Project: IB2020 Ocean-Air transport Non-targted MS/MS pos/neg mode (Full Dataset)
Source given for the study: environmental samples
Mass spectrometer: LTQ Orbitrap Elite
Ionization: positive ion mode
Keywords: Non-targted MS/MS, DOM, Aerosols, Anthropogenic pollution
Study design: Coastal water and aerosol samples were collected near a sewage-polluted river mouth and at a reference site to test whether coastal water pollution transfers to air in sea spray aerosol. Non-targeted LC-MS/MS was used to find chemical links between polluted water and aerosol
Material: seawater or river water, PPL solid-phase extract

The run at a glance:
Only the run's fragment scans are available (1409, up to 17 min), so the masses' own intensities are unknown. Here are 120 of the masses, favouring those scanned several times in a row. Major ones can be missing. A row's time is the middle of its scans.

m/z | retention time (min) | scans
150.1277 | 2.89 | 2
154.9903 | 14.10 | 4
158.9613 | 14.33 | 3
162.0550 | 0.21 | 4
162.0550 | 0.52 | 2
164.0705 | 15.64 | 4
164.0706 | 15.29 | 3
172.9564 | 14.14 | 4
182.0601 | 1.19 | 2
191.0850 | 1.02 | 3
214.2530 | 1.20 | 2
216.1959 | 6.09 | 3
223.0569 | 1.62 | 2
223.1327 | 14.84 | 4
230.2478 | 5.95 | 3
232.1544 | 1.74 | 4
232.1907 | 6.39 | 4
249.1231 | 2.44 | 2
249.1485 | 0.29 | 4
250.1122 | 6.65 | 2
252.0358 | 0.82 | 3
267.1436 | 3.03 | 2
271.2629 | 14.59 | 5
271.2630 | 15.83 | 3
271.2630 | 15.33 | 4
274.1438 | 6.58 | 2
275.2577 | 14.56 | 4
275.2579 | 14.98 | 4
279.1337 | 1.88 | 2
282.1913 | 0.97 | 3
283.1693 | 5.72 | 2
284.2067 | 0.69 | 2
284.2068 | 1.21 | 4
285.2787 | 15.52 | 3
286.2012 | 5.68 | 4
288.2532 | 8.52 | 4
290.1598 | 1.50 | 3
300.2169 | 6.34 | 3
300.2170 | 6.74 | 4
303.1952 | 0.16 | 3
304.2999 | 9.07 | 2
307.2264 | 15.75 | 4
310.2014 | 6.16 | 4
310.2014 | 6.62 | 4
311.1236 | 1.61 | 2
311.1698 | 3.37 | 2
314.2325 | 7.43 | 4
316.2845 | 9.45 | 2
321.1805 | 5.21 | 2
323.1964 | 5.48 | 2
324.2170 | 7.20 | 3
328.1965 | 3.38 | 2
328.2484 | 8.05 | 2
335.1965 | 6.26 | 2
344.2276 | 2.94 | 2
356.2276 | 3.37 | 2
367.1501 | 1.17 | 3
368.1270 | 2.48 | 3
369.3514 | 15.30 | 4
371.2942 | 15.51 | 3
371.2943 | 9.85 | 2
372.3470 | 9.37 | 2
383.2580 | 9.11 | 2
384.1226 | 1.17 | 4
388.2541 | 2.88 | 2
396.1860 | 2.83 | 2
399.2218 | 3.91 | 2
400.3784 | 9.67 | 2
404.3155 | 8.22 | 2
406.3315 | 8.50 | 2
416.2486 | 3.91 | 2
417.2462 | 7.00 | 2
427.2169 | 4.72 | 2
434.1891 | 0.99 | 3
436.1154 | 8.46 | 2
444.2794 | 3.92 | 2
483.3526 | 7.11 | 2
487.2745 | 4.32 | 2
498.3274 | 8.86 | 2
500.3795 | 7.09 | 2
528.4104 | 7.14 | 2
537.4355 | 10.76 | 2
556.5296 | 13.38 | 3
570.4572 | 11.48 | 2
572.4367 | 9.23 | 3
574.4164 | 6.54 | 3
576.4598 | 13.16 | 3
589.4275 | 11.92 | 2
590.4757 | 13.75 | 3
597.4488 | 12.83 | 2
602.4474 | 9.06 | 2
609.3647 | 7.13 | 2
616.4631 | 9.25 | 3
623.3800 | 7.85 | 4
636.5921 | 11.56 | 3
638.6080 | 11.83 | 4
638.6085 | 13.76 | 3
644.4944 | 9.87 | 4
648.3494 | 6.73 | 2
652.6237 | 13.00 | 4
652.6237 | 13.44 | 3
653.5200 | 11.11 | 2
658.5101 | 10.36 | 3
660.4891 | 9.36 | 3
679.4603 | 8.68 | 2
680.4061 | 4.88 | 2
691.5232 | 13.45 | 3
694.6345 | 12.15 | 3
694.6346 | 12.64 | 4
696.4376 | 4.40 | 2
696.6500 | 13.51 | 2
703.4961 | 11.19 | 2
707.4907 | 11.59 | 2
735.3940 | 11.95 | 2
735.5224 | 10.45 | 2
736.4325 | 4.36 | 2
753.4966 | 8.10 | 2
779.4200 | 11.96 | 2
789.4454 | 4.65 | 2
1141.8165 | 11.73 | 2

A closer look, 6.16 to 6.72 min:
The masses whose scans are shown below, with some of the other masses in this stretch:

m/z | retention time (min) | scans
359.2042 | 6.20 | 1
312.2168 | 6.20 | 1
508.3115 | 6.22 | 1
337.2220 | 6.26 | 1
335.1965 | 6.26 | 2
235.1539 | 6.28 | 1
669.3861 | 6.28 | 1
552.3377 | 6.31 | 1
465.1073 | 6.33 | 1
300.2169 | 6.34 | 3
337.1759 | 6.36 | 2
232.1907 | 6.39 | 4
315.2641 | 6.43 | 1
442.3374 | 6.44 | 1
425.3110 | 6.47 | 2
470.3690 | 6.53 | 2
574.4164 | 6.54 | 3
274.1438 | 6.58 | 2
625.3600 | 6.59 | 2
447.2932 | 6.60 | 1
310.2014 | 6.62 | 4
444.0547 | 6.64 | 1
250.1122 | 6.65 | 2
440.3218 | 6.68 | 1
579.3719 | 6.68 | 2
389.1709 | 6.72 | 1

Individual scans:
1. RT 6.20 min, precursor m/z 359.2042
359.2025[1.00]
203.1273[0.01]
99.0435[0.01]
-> Best ion formula, uncertain: C14H27N6O5+. A better scan would help confirm this.
Assigned peaks:
99.0435: C5H7O2+
359.2025: precursor

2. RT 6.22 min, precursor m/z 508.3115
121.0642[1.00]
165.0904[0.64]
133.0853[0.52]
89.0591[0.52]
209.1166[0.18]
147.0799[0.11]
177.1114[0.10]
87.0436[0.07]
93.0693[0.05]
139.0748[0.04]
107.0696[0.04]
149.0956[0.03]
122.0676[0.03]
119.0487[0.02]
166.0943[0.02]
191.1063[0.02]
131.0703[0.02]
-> Likely OCCOCCOCCOCCOCCOCCOCCOCCOCCOc1ccccc1 (C24H42O10, [M+NH4]+). Likely class: Phenol ethers.
Assigned peaks:
87.0436: C4H7O2+
89.0591: C4H9O2+ (piece *CCOCCO)
93.0693: C7H9+
121.0642: C8H9O+ (piece *CCOc1ccccc1)
133.0853: C6H13O3+ (piece *CCOCCOCCO)
139.0748: C8H11O2+ (piece *OCCOc1ccccc1)
147.0799: C10H11O+
165.0904: C10H13O2+ (piece *CCOCCOc1ccccc1)
177.1114: C8H17O4+ (piece *CCOCCOCCOCCO)
209.1166: C12H17O3+ (piece *CCOCCOCCOc1ccccc1)
Possible structures for C24H42O10 [M+NH4]+ (probability):
OCCOCCOCCOCCOCCOCCOCCOCCOCCOc1ccccc1 (76%)
something else (24%)

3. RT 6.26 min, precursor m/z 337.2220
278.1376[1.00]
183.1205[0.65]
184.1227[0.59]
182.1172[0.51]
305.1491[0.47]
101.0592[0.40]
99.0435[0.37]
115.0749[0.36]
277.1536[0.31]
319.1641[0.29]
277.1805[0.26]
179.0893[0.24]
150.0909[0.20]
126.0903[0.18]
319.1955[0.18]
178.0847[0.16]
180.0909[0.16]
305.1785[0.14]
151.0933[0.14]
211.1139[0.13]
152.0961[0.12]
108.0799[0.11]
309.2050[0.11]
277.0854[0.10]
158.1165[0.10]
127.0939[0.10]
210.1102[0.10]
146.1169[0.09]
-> Fragments with one fitting formula: 158.1165 C8H16NO2+, 150.0909 C9H12NO+, 146.1169 C7H16NO2+, 126.0903 C7H12NO+, 115.0749 C6H11O2+, 108.0799 C7H10N+, 101.0592 C5H9O2+, 99.0435 C5H7O2+.

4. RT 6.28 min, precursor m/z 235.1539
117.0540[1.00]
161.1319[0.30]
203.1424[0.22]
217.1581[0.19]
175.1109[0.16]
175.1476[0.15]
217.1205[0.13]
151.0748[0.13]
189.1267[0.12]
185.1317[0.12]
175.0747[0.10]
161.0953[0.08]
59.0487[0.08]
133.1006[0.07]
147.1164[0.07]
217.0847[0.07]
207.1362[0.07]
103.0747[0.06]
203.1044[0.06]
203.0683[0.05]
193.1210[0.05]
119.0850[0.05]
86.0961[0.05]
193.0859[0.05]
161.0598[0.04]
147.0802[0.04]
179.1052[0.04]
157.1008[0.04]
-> C11H23O5+; most likely C11H22O5 as [M+H]+. No structure assigned.

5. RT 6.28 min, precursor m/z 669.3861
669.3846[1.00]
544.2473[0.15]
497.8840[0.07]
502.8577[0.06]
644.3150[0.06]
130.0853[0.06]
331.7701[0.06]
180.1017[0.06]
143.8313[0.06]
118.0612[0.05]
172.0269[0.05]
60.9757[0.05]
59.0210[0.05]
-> Best ion formula, uncertain: C36H53N4O8+. A better scan would help confirm this.

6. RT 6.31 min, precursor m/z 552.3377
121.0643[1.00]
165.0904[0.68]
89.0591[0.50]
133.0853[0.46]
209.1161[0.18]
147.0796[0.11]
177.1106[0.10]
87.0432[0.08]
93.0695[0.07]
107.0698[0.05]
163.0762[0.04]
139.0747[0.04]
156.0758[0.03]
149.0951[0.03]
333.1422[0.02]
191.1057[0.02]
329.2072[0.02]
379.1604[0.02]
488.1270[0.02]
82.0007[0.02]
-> Likely OCCOCCOCCOCCOCCOCCOCCOCCOCCOCCOc1ccccc1 (C26H46O11, [M+NH4]+). Likely class: Phenol ethers.
Assigned peaks:
87.0432: C4H7O2+
89.0591: C4H9O2+ (piece *CCOCCO)
93.0695: C7H9+
107.0698: C4H11O3+ (piece *OCCOCCO)
121.0643: C8H9O+ (piece *CCOc1ccccc1)
133.0853: C6H13O3+ (piece *CCOCCOCCO)
147.0796: C10H11O+
165.0904: C10H13O2+ (piece *CCOCCOc1ccccc1)
177.1106: C8H17O4+ (piece *CCOCCOCCOCCO)
209.1161: C12H17O3+ (piece *CCOCCOCCOc1ccccc1)
Possible structures for C26H46O11 [M+NH4]+ (probability):
OCCOCCOCCOCCOCCOCCOCCOCCOCCOCCOc1ccccc1 (73%)
something else (27%)

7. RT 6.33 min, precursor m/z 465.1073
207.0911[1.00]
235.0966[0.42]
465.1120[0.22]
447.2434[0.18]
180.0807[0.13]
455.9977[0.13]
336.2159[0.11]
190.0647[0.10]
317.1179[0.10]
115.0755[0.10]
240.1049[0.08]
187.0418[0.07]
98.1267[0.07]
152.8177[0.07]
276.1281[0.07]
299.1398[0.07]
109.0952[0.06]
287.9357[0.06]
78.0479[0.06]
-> Ranked ion formulas (unconfirmed): C19H21N4O8S+, score 0.20.

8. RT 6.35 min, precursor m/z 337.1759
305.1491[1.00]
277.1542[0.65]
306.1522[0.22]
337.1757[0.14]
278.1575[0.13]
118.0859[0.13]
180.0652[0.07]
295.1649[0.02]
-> Best ion formula, uncertain: C17H25N2O5+.

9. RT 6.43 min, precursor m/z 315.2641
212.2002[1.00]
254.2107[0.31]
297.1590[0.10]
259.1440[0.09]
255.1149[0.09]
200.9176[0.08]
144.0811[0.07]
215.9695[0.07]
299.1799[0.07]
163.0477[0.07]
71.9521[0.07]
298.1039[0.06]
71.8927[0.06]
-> Best ion formula, uncertain: C17H35N2O3+. A better scan would help confirm this.
Assigned peaks:
212.2002: C13H26NO+
254.2107: C15H28NO2+ loss of C2H7NO

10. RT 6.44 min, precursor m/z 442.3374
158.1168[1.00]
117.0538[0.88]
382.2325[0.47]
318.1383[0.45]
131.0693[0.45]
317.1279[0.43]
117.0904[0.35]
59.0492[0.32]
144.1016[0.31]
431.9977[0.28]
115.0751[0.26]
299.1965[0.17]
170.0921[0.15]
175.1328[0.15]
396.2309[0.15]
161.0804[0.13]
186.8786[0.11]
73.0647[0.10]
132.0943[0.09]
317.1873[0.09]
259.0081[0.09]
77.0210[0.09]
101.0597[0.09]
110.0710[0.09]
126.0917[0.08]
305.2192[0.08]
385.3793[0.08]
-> Best ion formula, uncertain: C21H48NO8+. A better scan would help confirm this.
Assigned peaks:
59.0492: C3H7O+
73.0647: C4H9O+
101.0597: C5H9O2+
115.0751: C6H11O2+
117.0538: C5H9O3+
117.0904: C6H13O2+
131.0693: C6H11O3+
158.1168: C8H16NO2+
161.0804: C7H13O4+
175.1328: C9H19O3+

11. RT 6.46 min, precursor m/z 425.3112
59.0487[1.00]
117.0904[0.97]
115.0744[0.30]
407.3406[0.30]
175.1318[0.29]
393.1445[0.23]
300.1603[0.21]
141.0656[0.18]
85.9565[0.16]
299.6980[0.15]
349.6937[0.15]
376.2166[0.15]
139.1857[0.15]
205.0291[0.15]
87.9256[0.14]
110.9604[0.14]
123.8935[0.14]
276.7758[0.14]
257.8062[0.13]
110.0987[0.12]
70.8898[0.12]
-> Likely PPG (7), CC(O)COC(C)COC(C)COC(C)COC(C)COC(C)COC(C)CO (C21H44O8, [M+H]+).

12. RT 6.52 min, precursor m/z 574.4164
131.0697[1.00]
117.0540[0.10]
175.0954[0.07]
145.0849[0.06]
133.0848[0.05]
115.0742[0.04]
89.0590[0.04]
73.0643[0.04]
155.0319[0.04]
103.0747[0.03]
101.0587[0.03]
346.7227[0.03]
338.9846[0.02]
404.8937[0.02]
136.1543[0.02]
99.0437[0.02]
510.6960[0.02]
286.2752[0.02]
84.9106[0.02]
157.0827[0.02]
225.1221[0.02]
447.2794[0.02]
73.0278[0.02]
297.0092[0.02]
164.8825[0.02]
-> C27H60NO11+; most likely C27H56O11 as [M+NH4]+. No structure assigned.
Assigned peaks:
89.0590: C4H9O2+
115.0742: C6H11O2+
117.0540: C5H9O3+
131.0697: C6H11O3+
133.0848: C6H13O3+
145.0849: C7H13O3+
175.0954: C8H15O4+
Possible structures for C27H56O11 [M+NH4]+ (probability):
CCCCCCCOCCOCCOCCOCCOCCOCCOCCOCCOCCOCCO (18%)
CCCCCCOCCOCCOCCOCCOCCOCCOCCOCCOCCOCCOC (4%)
something else (78%)

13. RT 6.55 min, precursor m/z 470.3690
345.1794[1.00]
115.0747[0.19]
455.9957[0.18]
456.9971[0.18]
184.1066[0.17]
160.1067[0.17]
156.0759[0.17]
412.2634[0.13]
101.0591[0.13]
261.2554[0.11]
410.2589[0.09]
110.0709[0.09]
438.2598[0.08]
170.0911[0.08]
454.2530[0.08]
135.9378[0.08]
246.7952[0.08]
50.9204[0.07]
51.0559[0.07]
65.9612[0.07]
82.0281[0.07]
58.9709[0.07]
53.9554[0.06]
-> The ion is C23H52NO8+. A better scan would help confirm this.

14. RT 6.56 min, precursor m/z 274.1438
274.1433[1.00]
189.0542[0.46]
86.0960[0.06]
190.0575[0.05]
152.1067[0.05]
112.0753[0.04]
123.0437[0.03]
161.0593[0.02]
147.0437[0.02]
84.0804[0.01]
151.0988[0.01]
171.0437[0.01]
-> Tentatively O=C(C=CC=Cc1ccc(O)c(O)c1)N1CCCCC1 (C16H19NO3, [M+H]+).
Assigned peaks:
86.0960: C5H12N+
112.0753: C6H10NO+
123.0437: C7H7O2+
152.1067: C9H14NO+
161.0593: C10H9O2+
189.0542: C11H9O3+ loss of C5H11N
274.1433: precursor
Possible structures for C16H19NO3 [M+H]+ (probability):
O=C(C=CC=Cc1ccc(O)c(O)c1)N1CCCCC1 (66%)
something else (34%)

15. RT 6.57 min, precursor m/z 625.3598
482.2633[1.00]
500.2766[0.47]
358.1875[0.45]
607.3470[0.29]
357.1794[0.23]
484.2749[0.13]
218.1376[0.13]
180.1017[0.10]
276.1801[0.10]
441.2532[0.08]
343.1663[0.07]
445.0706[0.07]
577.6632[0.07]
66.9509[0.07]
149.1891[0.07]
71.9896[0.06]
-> C34H49N4O7+; most likely C34H48N4O7 as [M+H]+. No structure assigned. Likely class: Tetrapyrroles and derivatives.
Assigned peaks:
180.1017: C10H14NO2+
218.1376: C10H20NO4+
357.1794: C20H25N2O4+
358.1875: C20H26N2O4+•
482.2633: C27H36N3O5+
500.2766: C32H38NO4+
607.3470: C34H47N4O6+ loss of H2O

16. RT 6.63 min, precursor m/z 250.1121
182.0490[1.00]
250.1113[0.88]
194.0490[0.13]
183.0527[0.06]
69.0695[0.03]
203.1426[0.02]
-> Tentatively N-(3-methylbut-2-enyl)-2-methylsulfanyl-7H-purin-6-amine, CSc1nc(NCC=C(C)C)c2[nH]cnc2n1 (C11H15N5S, [M+H]+).
Assigned peaks:
182.0490: C6H8N5S+ loss of C5H8
194.0490: C7H8N5S+ loss of C4H8
250.1113: precursor
Possible structures for C11H15N5S [M+H]+ (probability):
N-(3-methylbut-2-enyl)-2-methylsulfanyl-7H-purin-6-amine, CSc1nc(NCC=C(C)C)c2[nH]cnc2n1 (62%)
something else (38%)

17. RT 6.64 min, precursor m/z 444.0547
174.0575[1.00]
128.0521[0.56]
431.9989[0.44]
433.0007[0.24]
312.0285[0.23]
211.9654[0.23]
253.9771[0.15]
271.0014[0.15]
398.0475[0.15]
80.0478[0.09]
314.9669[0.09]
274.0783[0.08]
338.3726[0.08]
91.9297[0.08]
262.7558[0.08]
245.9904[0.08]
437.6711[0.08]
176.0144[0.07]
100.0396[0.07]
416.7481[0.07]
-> Likely Cc1onc(-c2c(Cl)cccc2Cl)c1C(=O)NCC1NC(C(=O)O)C(C)(C)S1 (C18H19Cl2N3O4S, [M+H]+). Likely class: Carboxylic acids and derivatives.
Assigned peaks:
100.0396: C4H6NO2+
128.0521: C6H10NS+
174.0575: C7H12NO2S+ (piece *CC1NC(C(=O)O)C(C)(C)S1)
211.9654: C9H4Cl2NO+
253.9771: C9H5ClN3O2S+
271.0014: C11H9Cl2N2O2+ (piece *NC(=O)c1c(-c2c(Cl)cccc2Cl)noc1C)
312.0285: C13H12Cl2N3O2+
398.0475: C17H18Cl2N3O2S+ loss of CH2O2
Possible structures for C18H19Cl2N3O4S [M+H]+ (probability):
Cc1onc(-c2c(Cl)cccc2Cl)c1C(=O)NCC1NC(C(=O)O)C(C)(C)S1 (71%)
something else (29%)

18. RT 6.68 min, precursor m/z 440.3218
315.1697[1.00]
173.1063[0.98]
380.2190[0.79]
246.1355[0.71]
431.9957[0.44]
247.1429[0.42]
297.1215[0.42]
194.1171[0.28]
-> The ion is C21H46NO8+. A better scan would help confirm this.

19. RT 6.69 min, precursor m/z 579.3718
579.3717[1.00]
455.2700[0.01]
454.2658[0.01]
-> The ion is C27H56NaO11+. This ion alone may not settle the call.

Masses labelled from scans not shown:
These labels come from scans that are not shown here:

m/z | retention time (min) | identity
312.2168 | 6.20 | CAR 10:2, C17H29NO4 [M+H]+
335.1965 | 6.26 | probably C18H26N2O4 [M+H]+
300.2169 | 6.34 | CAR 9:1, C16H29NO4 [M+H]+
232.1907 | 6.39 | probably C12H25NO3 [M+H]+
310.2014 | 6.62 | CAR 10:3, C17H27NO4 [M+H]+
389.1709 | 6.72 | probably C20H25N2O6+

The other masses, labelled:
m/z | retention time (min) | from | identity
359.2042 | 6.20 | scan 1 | tentatively C14H27N6O5+
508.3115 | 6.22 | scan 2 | likely OCCOCCOCCOCCOCCOCCOCCOCCOCCOc1ccccc1, C24H42O10 [M+NH4]+, usually a lab contaminant
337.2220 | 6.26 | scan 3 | unassigned
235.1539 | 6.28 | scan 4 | probably C11H22O5 [M+H]+
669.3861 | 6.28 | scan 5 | tentatively C36H53N4O8+
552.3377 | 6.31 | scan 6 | likely OCCOCCOCCOCCOCCOCCOCCOCCOCCOCCOc1ccccc1, C26H46O11 [M+NH4]+, usually a lab contaminant
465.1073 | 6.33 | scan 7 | unassigned
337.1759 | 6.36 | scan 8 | tentatively C17H25N2O5+
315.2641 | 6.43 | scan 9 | tentatively C17H35N2O3+
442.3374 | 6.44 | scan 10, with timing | probably [M+NH4]+ of the molecule that gives 425.3110 (likely PPG (7)), usually a lab contaminant
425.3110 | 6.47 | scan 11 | likely PPG (7), C21H44O8 [M+H]+, usually a lab contaminant
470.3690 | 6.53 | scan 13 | probably C23H52NO8+
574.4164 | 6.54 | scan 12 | probably C27H56O11 [M+NH4]+
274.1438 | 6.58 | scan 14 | tentatively O=C(C=CC=Cc1ccc(O)c(O)c1)N1CCCCC1, C16H19NO3 [M+H]+
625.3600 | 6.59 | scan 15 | probably C34H48N4O7 [M+H]+
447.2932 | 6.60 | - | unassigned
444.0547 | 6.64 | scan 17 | likely Cc1onc(-c2c(Cl)cccc2Cl)c1C(=O)NCC1NC(C(=O)O)C(C)(C)S1, C18H19Cl2N3O4S [M+H]+
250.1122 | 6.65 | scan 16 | tentatively N-(3-methylbut-2-enyl)-2-methylsulfanyl-7H-purin-6-amine, C11H15N5S [M+H]+
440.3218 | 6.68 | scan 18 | probably C21H46NO8+
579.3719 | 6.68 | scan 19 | probably C27H56NaO11+

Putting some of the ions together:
- At 6.47 min, 2 masses probably come from one molecule, likely PPG (7) (C21H44O8), usually a lab contaminant: 425.3110 [M+H]+ and 442.3374 [M+NH4]+.